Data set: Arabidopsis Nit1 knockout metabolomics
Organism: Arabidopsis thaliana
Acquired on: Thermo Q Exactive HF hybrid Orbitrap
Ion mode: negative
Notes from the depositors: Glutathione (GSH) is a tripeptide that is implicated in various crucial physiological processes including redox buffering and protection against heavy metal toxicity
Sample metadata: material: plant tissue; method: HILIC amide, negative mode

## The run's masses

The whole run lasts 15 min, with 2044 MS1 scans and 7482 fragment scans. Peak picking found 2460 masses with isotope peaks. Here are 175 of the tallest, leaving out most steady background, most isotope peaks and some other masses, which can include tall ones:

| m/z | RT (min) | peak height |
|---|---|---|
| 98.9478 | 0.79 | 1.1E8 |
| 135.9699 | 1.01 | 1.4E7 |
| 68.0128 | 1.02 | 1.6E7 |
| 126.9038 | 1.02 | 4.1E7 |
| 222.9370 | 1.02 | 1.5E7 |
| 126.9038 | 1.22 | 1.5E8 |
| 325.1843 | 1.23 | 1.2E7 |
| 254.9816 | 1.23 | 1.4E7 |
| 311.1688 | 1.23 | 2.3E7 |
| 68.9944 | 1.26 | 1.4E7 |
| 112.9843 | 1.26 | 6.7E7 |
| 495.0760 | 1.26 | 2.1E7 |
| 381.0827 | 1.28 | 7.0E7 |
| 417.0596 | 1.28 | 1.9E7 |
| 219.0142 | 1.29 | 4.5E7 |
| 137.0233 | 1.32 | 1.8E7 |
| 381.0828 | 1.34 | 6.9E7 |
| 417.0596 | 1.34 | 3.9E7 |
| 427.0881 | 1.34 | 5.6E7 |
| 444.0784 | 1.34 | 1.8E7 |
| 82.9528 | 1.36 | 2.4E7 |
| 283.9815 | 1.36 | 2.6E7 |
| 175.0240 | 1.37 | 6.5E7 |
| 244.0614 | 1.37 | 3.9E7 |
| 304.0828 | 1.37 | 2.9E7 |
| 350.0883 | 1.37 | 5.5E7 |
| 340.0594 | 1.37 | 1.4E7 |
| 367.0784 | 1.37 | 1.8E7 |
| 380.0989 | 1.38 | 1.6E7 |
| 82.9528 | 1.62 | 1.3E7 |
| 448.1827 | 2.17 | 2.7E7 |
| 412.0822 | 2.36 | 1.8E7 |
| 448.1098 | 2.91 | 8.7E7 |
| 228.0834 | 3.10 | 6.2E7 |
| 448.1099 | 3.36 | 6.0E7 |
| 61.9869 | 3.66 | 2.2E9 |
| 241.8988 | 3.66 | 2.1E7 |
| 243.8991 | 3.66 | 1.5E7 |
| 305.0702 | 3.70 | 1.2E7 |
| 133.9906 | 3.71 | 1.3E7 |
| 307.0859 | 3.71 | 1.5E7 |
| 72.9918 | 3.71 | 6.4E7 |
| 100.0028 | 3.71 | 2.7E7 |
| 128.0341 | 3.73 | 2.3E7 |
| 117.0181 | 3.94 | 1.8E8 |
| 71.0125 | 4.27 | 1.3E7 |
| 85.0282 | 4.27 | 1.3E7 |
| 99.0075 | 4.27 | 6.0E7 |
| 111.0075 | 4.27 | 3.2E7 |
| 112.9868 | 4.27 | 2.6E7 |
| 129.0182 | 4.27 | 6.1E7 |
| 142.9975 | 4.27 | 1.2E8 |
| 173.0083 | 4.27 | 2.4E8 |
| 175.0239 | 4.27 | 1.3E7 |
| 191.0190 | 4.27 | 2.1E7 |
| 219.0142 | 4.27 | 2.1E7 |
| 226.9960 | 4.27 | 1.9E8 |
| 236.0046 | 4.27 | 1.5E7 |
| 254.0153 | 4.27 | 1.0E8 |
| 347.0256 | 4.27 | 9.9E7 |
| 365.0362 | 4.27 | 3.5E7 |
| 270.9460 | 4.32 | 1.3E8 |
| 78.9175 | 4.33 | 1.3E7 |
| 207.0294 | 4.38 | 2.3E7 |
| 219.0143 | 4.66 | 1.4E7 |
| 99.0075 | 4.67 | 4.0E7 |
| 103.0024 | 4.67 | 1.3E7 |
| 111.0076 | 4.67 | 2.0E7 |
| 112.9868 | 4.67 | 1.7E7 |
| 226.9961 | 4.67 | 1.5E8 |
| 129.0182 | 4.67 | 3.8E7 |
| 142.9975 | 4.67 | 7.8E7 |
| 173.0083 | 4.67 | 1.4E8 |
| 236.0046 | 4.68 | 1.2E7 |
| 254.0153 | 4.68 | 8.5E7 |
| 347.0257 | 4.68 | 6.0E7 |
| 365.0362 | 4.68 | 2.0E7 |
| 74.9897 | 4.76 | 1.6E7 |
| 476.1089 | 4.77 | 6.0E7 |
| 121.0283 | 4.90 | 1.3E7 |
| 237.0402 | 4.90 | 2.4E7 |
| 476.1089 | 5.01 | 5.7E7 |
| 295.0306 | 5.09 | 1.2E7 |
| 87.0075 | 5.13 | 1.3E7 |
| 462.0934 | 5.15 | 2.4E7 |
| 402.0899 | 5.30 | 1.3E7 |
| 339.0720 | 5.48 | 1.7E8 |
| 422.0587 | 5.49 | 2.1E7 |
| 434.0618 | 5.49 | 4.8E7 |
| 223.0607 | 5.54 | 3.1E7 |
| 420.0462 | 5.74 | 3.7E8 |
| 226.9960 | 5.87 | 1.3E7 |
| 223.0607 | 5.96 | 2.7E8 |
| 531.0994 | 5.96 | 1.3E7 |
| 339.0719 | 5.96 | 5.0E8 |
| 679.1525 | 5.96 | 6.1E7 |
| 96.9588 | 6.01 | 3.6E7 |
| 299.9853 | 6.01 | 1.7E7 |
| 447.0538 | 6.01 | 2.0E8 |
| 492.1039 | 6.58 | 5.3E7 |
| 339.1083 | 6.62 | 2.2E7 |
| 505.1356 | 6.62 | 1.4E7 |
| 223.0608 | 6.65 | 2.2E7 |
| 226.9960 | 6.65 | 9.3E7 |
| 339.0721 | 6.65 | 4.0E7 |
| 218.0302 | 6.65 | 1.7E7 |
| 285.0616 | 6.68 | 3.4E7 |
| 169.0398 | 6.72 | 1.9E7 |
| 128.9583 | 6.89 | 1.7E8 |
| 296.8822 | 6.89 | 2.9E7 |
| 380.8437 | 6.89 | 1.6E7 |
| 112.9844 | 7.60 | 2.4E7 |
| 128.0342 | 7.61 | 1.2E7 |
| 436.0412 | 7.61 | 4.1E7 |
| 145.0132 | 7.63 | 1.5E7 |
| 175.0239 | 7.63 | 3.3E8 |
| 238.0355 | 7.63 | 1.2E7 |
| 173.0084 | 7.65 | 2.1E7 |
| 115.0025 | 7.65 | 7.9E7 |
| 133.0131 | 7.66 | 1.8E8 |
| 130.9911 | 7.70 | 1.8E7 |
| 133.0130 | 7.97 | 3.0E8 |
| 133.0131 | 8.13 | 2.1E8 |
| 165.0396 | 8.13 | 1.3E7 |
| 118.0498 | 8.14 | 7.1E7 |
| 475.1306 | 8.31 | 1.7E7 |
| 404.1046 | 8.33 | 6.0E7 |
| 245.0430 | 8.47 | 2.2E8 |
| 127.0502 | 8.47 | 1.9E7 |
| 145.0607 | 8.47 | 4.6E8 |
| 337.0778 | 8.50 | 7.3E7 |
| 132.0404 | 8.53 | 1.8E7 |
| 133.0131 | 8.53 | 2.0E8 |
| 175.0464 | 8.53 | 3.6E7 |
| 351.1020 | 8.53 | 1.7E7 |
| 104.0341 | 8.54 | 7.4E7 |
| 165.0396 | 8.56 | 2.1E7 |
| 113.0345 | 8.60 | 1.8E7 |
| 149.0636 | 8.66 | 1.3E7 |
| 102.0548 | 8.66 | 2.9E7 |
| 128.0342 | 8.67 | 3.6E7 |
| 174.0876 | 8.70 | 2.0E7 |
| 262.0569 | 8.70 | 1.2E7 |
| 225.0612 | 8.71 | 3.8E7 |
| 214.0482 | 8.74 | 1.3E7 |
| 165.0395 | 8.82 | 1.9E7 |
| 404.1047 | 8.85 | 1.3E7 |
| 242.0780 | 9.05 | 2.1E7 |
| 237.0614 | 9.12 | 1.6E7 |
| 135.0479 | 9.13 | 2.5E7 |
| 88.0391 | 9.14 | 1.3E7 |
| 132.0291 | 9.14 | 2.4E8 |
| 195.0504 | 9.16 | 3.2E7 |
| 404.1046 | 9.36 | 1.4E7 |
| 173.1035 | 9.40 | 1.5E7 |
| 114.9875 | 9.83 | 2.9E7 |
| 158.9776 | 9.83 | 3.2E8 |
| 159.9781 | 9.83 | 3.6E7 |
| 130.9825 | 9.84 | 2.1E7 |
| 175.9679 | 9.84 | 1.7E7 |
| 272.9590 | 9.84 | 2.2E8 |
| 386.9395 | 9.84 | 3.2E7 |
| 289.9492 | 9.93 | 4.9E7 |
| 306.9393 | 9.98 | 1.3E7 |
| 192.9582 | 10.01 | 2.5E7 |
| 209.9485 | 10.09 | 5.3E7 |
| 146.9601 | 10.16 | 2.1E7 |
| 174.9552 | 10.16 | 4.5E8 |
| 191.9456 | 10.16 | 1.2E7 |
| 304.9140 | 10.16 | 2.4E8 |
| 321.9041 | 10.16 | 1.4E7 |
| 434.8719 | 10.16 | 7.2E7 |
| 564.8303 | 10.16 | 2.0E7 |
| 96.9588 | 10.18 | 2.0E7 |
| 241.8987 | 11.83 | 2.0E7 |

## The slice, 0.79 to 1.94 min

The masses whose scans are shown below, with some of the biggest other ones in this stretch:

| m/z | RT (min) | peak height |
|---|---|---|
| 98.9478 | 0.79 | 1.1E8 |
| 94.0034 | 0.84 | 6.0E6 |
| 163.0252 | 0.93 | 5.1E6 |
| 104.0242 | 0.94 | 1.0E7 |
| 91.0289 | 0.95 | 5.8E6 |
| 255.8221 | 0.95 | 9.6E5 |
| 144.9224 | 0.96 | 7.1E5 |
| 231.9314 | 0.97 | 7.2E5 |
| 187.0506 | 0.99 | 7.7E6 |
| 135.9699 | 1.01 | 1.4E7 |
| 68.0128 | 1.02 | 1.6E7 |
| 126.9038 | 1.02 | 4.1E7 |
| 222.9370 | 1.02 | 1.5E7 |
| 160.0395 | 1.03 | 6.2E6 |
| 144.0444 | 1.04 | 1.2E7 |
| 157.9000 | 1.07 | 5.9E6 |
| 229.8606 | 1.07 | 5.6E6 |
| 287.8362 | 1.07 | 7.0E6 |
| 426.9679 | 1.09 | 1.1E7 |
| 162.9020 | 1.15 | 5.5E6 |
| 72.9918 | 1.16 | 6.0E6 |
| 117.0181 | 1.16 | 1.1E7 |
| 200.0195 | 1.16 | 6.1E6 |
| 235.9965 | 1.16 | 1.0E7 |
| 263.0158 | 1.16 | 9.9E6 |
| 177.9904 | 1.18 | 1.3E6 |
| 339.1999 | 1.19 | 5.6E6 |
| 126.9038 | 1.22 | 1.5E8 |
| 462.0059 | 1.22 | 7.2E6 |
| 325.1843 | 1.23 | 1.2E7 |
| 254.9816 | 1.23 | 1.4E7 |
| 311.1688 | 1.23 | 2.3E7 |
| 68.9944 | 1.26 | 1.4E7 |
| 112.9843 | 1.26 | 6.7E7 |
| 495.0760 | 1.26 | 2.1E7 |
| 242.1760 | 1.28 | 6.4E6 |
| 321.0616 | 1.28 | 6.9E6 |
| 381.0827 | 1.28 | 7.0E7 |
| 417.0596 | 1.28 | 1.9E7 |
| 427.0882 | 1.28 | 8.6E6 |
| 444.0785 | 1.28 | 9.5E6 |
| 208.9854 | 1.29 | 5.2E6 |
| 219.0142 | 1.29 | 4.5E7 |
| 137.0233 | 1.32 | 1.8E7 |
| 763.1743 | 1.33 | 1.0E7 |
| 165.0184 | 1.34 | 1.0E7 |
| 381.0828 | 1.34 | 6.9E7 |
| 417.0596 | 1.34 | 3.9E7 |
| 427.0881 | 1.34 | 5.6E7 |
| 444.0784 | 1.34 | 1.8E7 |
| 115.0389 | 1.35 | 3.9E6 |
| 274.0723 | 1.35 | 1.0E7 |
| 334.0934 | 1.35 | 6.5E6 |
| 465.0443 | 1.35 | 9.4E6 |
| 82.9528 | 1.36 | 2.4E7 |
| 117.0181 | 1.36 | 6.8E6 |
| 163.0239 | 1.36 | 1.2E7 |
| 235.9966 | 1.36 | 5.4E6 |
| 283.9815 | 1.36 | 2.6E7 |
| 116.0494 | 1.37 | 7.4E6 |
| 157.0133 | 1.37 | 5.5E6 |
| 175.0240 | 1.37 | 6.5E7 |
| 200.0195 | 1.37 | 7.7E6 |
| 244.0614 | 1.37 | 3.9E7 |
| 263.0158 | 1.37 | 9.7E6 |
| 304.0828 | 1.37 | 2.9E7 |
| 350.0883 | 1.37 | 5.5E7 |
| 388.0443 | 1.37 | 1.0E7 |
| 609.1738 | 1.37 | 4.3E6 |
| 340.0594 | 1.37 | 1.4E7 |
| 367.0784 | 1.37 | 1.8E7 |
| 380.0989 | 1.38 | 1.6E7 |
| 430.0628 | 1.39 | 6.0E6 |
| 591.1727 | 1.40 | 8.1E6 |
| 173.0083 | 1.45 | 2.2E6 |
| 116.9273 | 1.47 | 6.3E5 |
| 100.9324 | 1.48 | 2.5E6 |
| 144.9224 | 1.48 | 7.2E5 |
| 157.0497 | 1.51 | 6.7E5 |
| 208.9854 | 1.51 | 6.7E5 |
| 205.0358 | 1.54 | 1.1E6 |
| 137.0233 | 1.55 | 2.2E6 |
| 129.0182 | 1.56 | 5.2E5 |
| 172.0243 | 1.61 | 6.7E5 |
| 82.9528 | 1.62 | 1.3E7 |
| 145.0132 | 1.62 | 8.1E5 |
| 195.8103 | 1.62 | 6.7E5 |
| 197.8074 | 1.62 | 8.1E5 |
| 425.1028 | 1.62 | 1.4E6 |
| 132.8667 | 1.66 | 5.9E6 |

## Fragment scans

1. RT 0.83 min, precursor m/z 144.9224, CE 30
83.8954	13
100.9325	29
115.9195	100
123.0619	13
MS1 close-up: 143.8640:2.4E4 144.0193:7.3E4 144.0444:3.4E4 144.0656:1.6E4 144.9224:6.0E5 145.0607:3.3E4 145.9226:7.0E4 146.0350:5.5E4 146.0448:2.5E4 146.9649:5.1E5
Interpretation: Likely inorganic or metal-containing ion. (p = 0.65)

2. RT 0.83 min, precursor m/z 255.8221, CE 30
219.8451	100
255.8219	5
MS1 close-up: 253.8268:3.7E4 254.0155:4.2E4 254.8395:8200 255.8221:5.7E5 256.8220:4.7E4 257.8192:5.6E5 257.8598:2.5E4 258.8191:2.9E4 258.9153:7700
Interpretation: Likely inorganic or metal-containing ion. A better scan would help confirm this. (p = 0.78)

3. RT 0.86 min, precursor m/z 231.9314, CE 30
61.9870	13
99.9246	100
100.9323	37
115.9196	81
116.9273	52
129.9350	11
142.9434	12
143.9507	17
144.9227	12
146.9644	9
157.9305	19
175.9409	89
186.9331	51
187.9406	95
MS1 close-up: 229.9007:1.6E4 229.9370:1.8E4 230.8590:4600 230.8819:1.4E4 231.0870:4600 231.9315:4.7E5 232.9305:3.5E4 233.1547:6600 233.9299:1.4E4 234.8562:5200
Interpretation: Likely inorganic or metal-containing ion. (p = 0.80)

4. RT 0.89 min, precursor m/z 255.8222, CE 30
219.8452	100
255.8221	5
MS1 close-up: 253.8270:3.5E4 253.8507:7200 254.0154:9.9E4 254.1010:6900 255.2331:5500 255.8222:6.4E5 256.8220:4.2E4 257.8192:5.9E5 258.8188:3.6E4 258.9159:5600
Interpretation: Likely inorganic or metal-containing ion. A better scan would help confirm this. (p = 0.78)

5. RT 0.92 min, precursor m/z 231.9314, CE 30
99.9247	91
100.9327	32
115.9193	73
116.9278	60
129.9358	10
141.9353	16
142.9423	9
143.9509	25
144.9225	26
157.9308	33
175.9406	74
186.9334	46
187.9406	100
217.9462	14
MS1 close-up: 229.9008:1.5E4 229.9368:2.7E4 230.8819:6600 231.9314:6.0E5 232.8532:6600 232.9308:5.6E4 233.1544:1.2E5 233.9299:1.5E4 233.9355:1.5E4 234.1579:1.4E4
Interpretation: Likely inorganic or metal-containing ion. (p = 0.80)

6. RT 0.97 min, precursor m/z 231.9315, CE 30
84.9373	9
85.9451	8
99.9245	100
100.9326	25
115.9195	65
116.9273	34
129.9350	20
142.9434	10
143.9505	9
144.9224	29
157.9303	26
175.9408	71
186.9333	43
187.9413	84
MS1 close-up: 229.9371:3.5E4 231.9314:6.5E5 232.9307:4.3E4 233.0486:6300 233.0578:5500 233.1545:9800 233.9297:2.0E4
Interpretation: Likely inorganic or metal-containing ion. (p = 0.80)

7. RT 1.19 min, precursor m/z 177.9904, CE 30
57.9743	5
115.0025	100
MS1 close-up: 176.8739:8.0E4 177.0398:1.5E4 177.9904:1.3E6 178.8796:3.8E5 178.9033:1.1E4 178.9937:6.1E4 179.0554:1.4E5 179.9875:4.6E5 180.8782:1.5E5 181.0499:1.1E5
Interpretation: Tentative formulas, best first: C5H5ClNO4-, score 0.54. The first would be C5H6ClNO4 as [M-H]-. Low-mass fragments fit 115.0025 C4H3O4-.

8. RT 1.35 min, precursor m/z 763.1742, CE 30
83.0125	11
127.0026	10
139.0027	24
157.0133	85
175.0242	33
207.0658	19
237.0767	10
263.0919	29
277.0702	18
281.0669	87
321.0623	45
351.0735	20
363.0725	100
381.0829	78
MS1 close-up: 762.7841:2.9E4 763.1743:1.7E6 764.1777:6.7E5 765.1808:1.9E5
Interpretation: Ion formula probably C34H35O20-. (p = 0.75).
Peak assignments:
  381.0829 C10H21O15-
  363.0725 C10H19O14-
  351.0735 C9H19O14-
  321.0623 C8H17O13-
  277.0702 C14H13O6-
  263.0919 C14H15O5-
  207.0658 C11H11O4-
  175.0242 C6H7O6-
  157.0133 C6H5O5-
  127.0026 C5H3O4-
  83.0125 C4H3O2-

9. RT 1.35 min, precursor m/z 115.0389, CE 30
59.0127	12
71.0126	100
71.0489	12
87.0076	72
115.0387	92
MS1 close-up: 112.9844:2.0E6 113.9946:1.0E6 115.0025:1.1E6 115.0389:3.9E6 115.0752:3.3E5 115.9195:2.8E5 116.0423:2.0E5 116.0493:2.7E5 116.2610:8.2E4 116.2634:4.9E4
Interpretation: Ion C5H7O3-, likely [M-H]- of C5H8O3; structure open. (p = 0.82).
Peak assignments:
  115.0387 C5H7O3- (precursor)
  87.0076 C3H3O3- (loss of C2H4)
  71.0489 C4H7O- (loss of CO2)
  71.0126 C3H3O2- (loss of C2H4O)
  59.0127 C2H3O2- (loss of C3H4O)

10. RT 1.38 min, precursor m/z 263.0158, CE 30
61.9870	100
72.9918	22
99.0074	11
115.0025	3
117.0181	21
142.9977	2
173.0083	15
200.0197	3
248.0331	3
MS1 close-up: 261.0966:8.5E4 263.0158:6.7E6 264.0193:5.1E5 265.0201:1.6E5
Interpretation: Ion formula probably C7H7N2O9-. (p = 0.70).
Peak assignments:
  173.0083 C6H5O6- (loss of CH2N2O3)
  117.0181 C4H5O4- (loss of C3H2N2O5)
  99.0074 C4H3O3- (loss of C3H4N2O6)
  72.9918 C2HO3- (loss of C5H6N2O6)

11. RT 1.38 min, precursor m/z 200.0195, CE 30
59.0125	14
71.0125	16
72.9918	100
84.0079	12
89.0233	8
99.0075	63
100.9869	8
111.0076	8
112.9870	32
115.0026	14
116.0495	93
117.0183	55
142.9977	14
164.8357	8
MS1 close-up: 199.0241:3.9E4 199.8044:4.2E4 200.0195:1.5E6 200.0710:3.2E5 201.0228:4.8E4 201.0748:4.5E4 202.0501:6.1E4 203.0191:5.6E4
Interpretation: Low-mass fragments fit 142.9977 C5H3O5-, 115.0026 C4H3O4-, 111.0076 C5H3O3-, 99.0075 C4H3O3-, 89.0233 C3H5O3-, 84.0079 C3H2NO2-, 72.9918 C2HO3-, 71.0125 C3H3O2-, 59.0125 C2H3O2-.

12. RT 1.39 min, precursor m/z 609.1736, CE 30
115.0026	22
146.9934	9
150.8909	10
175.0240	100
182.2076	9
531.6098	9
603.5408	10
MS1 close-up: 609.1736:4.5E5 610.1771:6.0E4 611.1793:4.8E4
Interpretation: Ion C30H29N2O12-, likely [2M-H]- of C15H15NO6; structure open. Another ion of the same compound would help confirm this. (p = 0.77).
Peak assignments:
  175.0240 C6H7O6-
  115.0026 C4H3O4-

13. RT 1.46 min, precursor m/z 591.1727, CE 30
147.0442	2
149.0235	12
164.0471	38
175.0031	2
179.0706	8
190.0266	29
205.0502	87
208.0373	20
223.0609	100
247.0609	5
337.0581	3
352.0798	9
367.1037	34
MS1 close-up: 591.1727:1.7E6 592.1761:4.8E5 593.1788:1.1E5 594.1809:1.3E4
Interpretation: Composition C28H31O14-; not identified further. (p = 1.00). Class: Cinnamic acids and derivatives.
Peak assignments:
  205.0502 C11H9O4-
  190.0266 C10H6O4-•
  179.0706 C10H11O3-
  164.0471 C9H8O3-•
  149.0235 C8H5O3-

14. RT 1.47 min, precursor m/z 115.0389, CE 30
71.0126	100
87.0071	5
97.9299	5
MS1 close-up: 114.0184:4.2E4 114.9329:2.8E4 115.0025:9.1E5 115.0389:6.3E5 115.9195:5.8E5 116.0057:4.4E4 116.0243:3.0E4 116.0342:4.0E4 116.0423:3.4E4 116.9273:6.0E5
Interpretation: Ion formula probably C5H7O3-. (p = 0.83) The spectrum may be mixed.
Peak assignments:
  87.0071 C3H3O3- (loss of C2H4)
  71.0126 C3H3O2- (loss of C2H4O)

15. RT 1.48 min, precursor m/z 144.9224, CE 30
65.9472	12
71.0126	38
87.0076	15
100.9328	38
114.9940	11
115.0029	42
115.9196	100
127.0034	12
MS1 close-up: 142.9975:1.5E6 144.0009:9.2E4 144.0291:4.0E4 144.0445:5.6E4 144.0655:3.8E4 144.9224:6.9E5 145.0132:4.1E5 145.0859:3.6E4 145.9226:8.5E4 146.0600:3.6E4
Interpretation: Likely inorganic or metal-containing ion. (p = 0.80)

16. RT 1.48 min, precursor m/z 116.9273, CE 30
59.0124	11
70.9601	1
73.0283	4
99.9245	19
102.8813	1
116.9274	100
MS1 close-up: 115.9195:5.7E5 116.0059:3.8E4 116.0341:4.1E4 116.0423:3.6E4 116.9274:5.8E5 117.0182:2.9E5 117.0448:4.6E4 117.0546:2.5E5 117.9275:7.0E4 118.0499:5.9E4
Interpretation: Unknown. The spectrum may be mixed.

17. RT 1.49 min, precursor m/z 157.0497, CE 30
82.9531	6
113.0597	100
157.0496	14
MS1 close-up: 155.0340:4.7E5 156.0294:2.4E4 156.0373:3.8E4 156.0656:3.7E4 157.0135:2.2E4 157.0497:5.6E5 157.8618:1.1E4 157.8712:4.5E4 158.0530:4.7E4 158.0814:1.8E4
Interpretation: Ion formula probably C7H9O4-. Another ion of the same compound would help confirm this. (p = 0.53).
Peak assignments:
  157.0496 C7H9O4- (precursor)
  113.0597 C6H9O2- (loss of CO2)

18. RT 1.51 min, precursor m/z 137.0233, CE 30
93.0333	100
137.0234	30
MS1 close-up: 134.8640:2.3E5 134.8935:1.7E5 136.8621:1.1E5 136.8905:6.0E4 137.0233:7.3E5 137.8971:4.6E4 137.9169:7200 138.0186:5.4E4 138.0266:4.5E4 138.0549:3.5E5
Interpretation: Ion C7H5O3-, likely [M-H]- of C7H6O3; structure open. A better scan would help confirm this. (p = 0.70).
Peak assignments:
  137.0234 C7H5O3- (precursor)
  93.0333 C6H5O- (loss of CO2)
Candidates for C7H6O3 [M-H]-, with the chance of each:
  Salicylic acid, O=C(O)c1ccccc1O: 23%
  4-Hydroxybenzoic acid, O=C(O)c1ccc(O)cc1: 12%
  O=C(O)C1=CC(=CO)C=C1: 7%
  3-hydroxybenzoic acid, O=C(O)c1cccc(O)c1: 7%
  not listed: 51%

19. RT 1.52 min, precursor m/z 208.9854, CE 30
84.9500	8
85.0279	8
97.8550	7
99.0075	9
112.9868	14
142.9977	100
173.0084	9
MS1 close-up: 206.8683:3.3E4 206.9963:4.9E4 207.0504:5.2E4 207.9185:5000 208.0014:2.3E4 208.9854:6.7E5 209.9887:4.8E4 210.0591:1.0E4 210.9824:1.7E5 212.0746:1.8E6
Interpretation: Tentatively Dehydroascorbic acid, O=C1OC(C(O)CO)C(=O)C1=O or a related isomer (C6H6O6, [M+Cl]-). (p = 0.55).
Peak assignments:
  173.0084 C6H5O6- (loss of HCl)
  142.9977 C5H3O5- (loss of CH3ClO)
  112.9868 C4HO4- (loss of C2H5ClO2)
  99.0075 C4H3O3- (loss of C2H3ClO3)
  85.0279 C4H5O2- (loss of C2HClO4)
Candidates for C6H6O6 [M+Cl]-, with the chance of each:
  Dehydroascorbic acid, O=C1OC(C(O)CO)C(=O)C1=O: 39%
  not listed: 61%

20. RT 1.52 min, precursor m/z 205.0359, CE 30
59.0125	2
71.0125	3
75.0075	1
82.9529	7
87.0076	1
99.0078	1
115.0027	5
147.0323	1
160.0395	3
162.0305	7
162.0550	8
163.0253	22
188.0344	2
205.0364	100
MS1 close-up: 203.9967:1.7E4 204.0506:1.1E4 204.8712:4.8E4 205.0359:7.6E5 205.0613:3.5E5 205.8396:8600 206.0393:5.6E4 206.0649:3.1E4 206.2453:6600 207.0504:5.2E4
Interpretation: Low-mass fragments fit 115.0027 C4H3O4-, 71.0125 C3H3O2-, 59.0125 C2H3O2-.

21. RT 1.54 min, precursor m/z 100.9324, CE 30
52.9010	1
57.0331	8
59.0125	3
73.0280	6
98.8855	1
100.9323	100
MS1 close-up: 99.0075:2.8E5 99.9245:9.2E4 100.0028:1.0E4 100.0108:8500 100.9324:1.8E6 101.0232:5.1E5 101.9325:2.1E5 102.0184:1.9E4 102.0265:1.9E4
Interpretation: Unknown.

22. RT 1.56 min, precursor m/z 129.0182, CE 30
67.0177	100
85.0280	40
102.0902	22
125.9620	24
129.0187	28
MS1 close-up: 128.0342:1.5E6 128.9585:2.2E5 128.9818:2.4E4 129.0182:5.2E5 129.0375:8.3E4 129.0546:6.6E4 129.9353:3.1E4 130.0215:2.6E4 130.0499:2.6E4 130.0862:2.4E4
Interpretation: Composition C5H5O4-; not identified further. A better scan would help confirm this. (p = 0.93).
Peak assignments:
  129.0187 C5H5O4- (precursor)
  85.0280 C4H5O2- (loss of CO2)
  67.0177 C4H3O- (loss of CH2O3)

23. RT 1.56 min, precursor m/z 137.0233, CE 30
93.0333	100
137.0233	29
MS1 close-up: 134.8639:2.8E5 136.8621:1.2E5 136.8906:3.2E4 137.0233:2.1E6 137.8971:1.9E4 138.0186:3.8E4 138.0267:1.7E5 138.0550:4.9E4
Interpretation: Ion C7H5O3-, likely [M-H]- of C7H6O3; structure open. A better scan would help confirm this. (p = 0.73).
Peak assignments:
  137.0233 C7H5O3- (precursor)
  93.0333 C6H5O- (loss of CO2)
Candidates for C7H6O3 [M-H]-, with the chance of each:
  Salicylic acid, O=C(O)c1ccccc1O: 23%
  4-Hydroxybenzoic acid, O=C(O)c1ccc(O)cc1: 12%
  O=C(O)C1=CC(=CO)C=C1: 7%
  3-hydroxybenzoic acid, O=C(O)c1cccc(O)c1: 7%
  not listed: 51%

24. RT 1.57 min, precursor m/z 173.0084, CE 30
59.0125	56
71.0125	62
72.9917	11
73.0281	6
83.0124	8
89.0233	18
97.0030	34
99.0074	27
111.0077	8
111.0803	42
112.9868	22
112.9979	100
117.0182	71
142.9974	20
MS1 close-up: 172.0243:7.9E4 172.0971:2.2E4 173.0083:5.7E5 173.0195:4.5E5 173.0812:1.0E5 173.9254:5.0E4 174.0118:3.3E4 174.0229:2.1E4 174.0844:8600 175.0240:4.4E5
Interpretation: Composition C6H5O6-; not identified further. (p = 0.92) The spectrum may be mixed.
Peak assignments:
  142.9974 C5H3O5- (loss of CH2O)
  117.0182 C4H5O4- (loss of C2O2)
  112.9868 C4HO4- (loss of C2H4O2)
  111.0077 C5H3O3- (loss of CH2O3)
  99.0074 C4H3O3- (loss of C2H2O3)
  89.0233 C3H5O3- (loss of C3O3)
  83.0124 C4H3O2- (loss of C2H2O4)
  73.0281 C3H5O2- (loss of C3O4)
  72.9917 C2HO3- (loss of C4H4O3)
  71.0125 C3H3O2- (loss of C3H2O4)
  59.0125 C2H3O2- (loss of C4H2O4)

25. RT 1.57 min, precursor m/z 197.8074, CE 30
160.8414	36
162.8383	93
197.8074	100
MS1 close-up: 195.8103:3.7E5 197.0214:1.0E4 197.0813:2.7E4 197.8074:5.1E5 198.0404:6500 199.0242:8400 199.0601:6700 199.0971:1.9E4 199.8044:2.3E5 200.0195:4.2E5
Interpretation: Likely inorganic or metal-containing ion. A better scan would help confirm this. (p = 0.70)

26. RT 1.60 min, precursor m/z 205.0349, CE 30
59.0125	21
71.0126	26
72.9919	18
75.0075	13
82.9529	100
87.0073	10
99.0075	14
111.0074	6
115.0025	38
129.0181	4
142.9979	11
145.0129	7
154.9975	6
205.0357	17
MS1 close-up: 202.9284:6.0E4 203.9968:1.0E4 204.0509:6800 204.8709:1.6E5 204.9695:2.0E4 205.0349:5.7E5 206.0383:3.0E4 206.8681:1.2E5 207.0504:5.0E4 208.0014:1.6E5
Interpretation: Ion C7H9O7-, likely [M-H]- of C7H10O7; structure open. (p = 0.93).
Peak assignments:
  205.0357 C7H9O7- (precursor)
  145.0129 C5H5O5- (loss of C2H4O2)
  142.9979 C5H3O5- (loss of C2H6O2)
  115.0025 C4H3O4- (loss of C3H6O3)
  111.0074 C5H3O3- (loss of C2H6O4)
  99.0075 C4H3O3- (loss of C3H6O4)
  87.0073 C3H3O3- (loss of C4H6O4)
  75.0075 C2H3O3- (loss of C5H6O4)
  72.9919 C2HO3- (loss of C5H8O4)
  71.0126 C3H3O2- (loss of C4H6O5)
  59.0125 C2H3O2- (loss of C5H6O5)

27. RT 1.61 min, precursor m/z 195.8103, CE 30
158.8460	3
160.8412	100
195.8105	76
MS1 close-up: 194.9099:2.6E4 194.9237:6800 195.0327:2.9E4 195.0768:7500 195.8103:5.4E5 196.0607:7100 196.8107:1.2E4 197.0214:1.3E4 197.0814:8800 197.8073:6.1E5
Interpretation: Likely inorganic or metal-containing ion. (p = 0.80)

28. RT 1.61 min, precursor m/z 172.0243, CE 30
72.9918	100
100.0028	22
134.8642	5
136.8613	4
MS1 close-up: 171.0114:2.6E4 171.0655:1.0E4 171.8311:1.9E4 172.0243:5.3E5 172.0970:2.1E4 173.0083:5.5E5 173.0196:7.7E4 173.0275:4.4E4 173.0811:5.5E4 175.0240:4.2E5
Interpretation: Tentative formulas, best first: C6H6NO5-, score 0.78. The first would be C6H7NO5 as [M-H]-. Assuming C6H6NO5-: peaks explained: 100.0028 C3H2NO3-, 72.9918 C2HO3-.

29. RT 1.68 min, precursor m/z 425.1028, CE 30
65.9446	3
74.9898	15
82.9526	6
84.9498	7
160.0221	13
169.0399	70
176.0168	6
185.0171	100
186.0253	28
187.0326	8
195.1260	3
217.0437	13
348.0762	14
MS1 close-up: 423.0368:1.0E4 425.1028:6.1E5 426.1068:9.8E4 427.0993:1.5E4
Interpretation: Tentative formulas, best first: C18H21N2O8S-, score 0.48.

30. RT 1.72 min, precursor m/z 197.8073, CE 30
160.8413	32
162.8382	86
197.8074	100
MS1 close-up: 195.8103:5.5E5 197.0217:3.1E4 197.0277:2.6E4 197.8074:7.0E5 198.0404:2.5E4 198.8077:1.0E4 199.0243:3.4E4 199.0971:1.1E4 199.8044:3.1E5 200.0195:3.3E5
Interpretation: Likely inorganic or metal-containing ion. A better scan would help confirm this. (p = 0.78)

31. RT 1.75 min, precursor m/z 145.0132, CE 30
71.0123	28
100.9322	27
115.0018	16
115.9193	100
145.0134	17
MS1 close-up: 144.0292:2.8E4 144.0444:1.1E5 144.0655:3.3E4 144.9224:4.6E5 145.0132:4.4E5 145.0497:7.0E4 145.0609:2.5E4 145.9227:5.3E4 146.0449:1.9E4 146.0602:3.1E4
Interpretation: Ion formula probably C5H5O5-. Much of the strong signal is not assigned to this ion. The spectrum may be mixed.

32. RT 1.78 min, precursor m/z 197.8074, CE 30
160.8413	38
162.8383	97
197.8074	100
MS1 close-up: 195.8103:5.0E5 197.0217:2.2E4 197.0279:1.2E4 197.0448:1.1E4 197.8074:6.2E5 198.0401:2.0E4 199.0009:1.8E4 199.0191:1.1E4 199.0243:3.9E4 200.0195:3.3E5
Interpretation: Likely inorganic or metal-containing ion. A better scan would help confirm this. (p = 0.77)

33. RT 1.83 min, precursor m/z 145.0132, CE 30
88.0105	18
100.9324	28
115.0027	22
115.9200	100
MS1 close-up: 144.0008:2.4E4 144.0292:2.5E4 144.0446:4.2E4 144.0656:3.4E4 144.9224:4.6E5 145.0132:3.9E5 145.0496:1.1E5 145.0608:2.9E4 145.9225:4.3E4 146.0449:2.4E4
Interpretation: Ion formula probably C5H5O5-. A better scan would help confirm this. Much of the strong signal is not assigned to this ion. The spectrum may be mixed.

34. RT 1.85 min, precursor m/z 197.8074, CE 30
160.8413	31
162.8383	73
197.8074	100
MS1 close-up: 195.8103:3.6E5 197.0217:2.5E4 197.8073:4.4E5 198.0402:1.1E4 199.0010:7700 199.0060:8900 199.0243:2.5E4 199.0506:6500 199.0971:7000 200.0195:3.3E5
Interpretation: Likely inorganic or metal-containing ion. A better scan would help confirm this. (p = 0.76)

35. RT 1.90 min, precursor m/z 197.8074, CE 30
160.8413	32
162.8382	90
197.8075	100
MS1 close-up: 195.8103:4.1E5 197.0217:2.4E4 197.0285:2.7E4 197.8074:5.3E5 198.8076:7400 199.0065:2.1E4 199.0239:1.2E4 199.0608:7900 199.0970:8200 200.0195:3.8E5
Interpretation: Likely inorganic or metal-containing ion. A better scan would help confirm this. (p = 0.78)

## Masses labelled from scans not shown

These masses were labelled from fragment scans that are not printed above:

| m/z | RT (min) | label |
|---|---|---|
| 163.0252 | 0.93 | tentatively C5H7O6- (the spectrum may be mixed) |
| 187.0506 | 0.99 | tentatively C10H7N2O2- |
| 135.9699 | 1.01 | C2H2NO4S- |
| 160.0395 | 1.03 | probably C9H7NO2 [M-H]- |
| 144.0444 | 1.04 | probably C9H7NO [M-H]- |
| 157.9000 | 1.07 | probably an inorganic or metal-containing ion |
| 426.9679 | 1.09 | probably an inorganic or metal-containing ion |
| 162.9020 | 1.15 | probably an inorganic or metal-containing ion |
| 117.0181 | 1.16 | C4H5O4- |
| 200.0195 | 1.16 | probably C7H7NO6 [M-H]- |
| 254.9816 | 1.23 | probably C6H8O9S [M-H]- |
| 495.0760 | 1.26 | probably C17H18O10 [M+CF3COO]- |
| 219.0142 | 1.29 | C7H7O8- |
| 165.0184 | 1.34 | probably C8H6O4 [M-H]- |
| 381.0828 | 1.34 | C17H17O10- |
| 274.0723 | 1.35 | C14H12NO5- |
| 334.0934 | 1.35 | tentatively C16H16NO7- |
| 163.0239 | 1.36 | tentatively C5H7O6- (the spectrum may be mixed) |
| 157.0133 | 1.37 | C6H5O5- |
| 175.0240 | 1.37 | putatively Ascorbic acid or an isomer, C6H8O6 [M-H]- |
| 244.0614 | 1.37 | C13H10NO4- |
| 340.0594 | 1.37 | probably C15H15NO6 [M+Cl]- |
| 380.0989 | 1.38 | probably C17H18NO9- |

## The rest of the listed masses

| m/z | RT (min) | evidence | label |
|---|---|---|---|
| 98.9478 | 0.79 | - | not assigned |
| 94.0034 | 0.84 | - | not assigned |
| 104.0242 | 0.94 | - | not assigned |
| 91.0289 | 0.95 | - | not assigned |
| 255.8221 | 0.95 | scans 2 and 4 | probably an inorganic or metal-containing ion |
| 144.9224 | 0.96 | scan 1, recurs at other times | probably an inorganic or metal-containing ion (perhaps background, or a peak's tail) |
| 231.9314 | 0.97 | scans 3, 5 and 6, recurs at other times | probably an inorganic or metal-containing ion (perhaps background, or a peak's tail) |
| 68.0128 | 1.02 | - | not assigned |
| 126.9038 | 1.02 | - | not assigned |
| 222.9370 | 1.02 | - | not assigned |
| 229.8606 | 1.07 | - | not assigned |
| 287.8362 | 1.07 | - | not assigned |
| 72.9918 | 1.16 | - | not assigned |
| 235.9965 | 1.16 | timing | probably [M+Cl]- of the molecule that gives 200.0195 (C7H7NO6) |
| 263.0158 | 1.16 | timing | probably [M+NO3]- of the molecule that gives 200.0195 (C7H7NO6) |
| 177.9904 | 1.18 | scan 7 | not assigned |
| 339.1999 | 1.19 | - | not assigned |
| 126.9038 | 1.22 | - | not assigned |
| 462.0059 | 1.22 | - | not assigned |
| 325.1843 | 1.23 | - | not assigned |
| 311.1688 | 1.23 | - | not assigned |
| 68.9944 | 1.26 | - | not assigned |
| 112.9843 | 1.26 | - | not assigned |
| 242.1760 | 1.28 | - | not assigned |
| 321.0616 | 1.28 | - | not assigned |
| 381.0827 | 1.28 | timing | probably [M-H]- of the molecule that gives 495.0760 (C17H18O10) |
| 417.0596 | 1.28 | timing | probably [M+Cl]- of the molecule that gives 495.0760 (C17H18O10) |
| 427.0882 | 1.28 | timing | probably [M+HCOO]- of the molecule that gives 495.0760 (C17H18O10) |
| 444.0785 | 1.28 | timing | probably [M+NO3]- of the molecule that gives 495.0760 (C17H18O10) |
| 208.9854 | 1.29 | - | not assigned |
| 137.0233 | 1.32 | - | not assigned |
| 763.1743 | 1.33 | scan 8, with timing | probably [2M-H]- of the molecule that gives 381.0828 (C17H18O10) |
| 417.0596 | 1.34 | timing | probably [M+Cl]- of the molecule that gives 381.0828 (C17H18O10) |
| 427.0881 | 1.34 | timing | probably [M+HCOO]- of the molecule that gives 381.0828 (C17H18O10) |
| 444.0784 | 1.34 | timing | probably [M+NO3]- of the molecule that gives 381.0828 (C17H18O10) |
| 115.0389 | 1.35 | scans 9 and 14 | probably C5H8O3 [M-H]- |
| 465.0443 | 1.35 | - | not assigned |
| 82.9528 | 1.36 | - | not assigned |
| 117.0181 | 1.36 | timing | probably an in-source fragment of the molecule that gives 263.0158 (tentatively C7H7N2O9-) |
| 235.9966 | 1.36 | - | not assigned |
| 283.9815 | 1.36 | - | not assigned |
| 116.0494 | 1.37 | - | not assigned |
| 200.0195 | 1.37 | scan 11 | not assigned |
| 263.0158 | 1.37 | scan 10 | tentatively C7H7N2O9- |
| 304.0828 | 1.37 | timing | probably [M-H]- of the molecule that gives 340.0594 (C15H15NO6) |
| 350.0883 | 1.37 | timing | probably [M+HCOO]- of the molecule that gives 340.0594 (C15H15NO6) |
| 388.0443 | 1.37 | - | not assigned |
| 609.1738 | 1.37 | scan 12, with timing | probably [2M-H]- of the molecule that gives 340.0594 (C15H15NO6) |
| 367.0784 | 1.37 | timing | probably [M+NO3]- of the molecule that gives 340.0594 (C15H15NO6) |
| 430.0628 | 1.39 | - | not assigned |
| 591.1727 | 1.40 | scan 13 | C28H31O14- |
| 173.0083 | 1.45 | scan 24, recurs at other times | C6H5O6- (the spectrum may be mixed) (perhaps background, or a peak's tail) |
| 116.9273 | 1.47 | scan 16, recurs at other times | not assigned (perhaps background, or a peak's tail) |
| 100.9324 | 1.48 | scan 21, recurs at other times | not assigned (perhaps background, or a peak's tail) |
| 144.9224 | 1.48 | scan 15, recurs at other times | probably an inorganic or metal-containing ion (perhaps background, or a peak's tail) |
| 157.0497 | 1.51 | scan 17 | tentatively C7H9O4- |
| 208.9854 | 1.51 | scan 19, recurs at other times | tentatively Dehydroascorbic acid or an isomer, C6H6O6 [M+Cl]- (perhaps background, or a peak's tail) |
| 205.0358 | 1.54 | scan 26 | probably C7H10O7 [M-H]- |
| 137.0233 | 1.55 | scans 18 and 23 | probably C7H6O3 [M-H]- |
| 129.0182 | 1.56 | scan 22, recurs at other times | probably C5H5O4- (perhaps background, or a peak's tail) |
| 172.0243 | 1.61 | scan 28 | not assigned |
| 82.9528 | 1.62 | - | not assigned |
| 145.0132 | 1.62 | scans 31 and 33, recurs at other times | tentatively C5H5O5- (the spectrum may be mixed) (perhaps background, or a peak's tail) |
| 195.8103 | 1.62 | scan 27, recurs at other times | probably an inorganic or metal-containing ion (perhaps background, or a peak's tail) |
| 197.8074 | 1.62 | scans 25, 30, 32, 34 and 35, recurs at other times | probably an inorganic or metal-containing ion (perhaps background, or a peak's tail) |
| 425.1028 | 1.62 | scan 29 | not assigned |
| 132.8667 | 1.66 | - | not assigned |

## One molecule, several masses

- At 1.16 min, 3 masses probably come from one molecule, C7H7NO6: 200.0195 [M-H]-, 235.9965 [M+Cl]- and 263.0158 [M+NO3]-.
- At 1.26 min, 5 masses probably come from one molecule, C17H18O10: 495.0760 [M+CF3COO]-, 381.0827 [M-H]-, 427.0882 [M+HCOO]-, 417.0596 [M+Cl]- and 444.0785 [M+NO3]-.
- At 1.34 min, 5 masses probably come from one molecule, C17H18O10: 381.0828 [M-H]-, 427.0881 [M+HCOO]-, 417.0596 [M+Cl]-, 444.0784 [M+NO3]- and 763.1743 [2M-H]-.
- At 1.37 min, 5 masses probably come from one molecule, C15H15NO6: 340.0594 [M+Cl]-, 304.0828 [M-H]-, 350.0883 [M+HCOO]-, 367.0784 [M+NO3]- and 609.1738 [2M-H]-.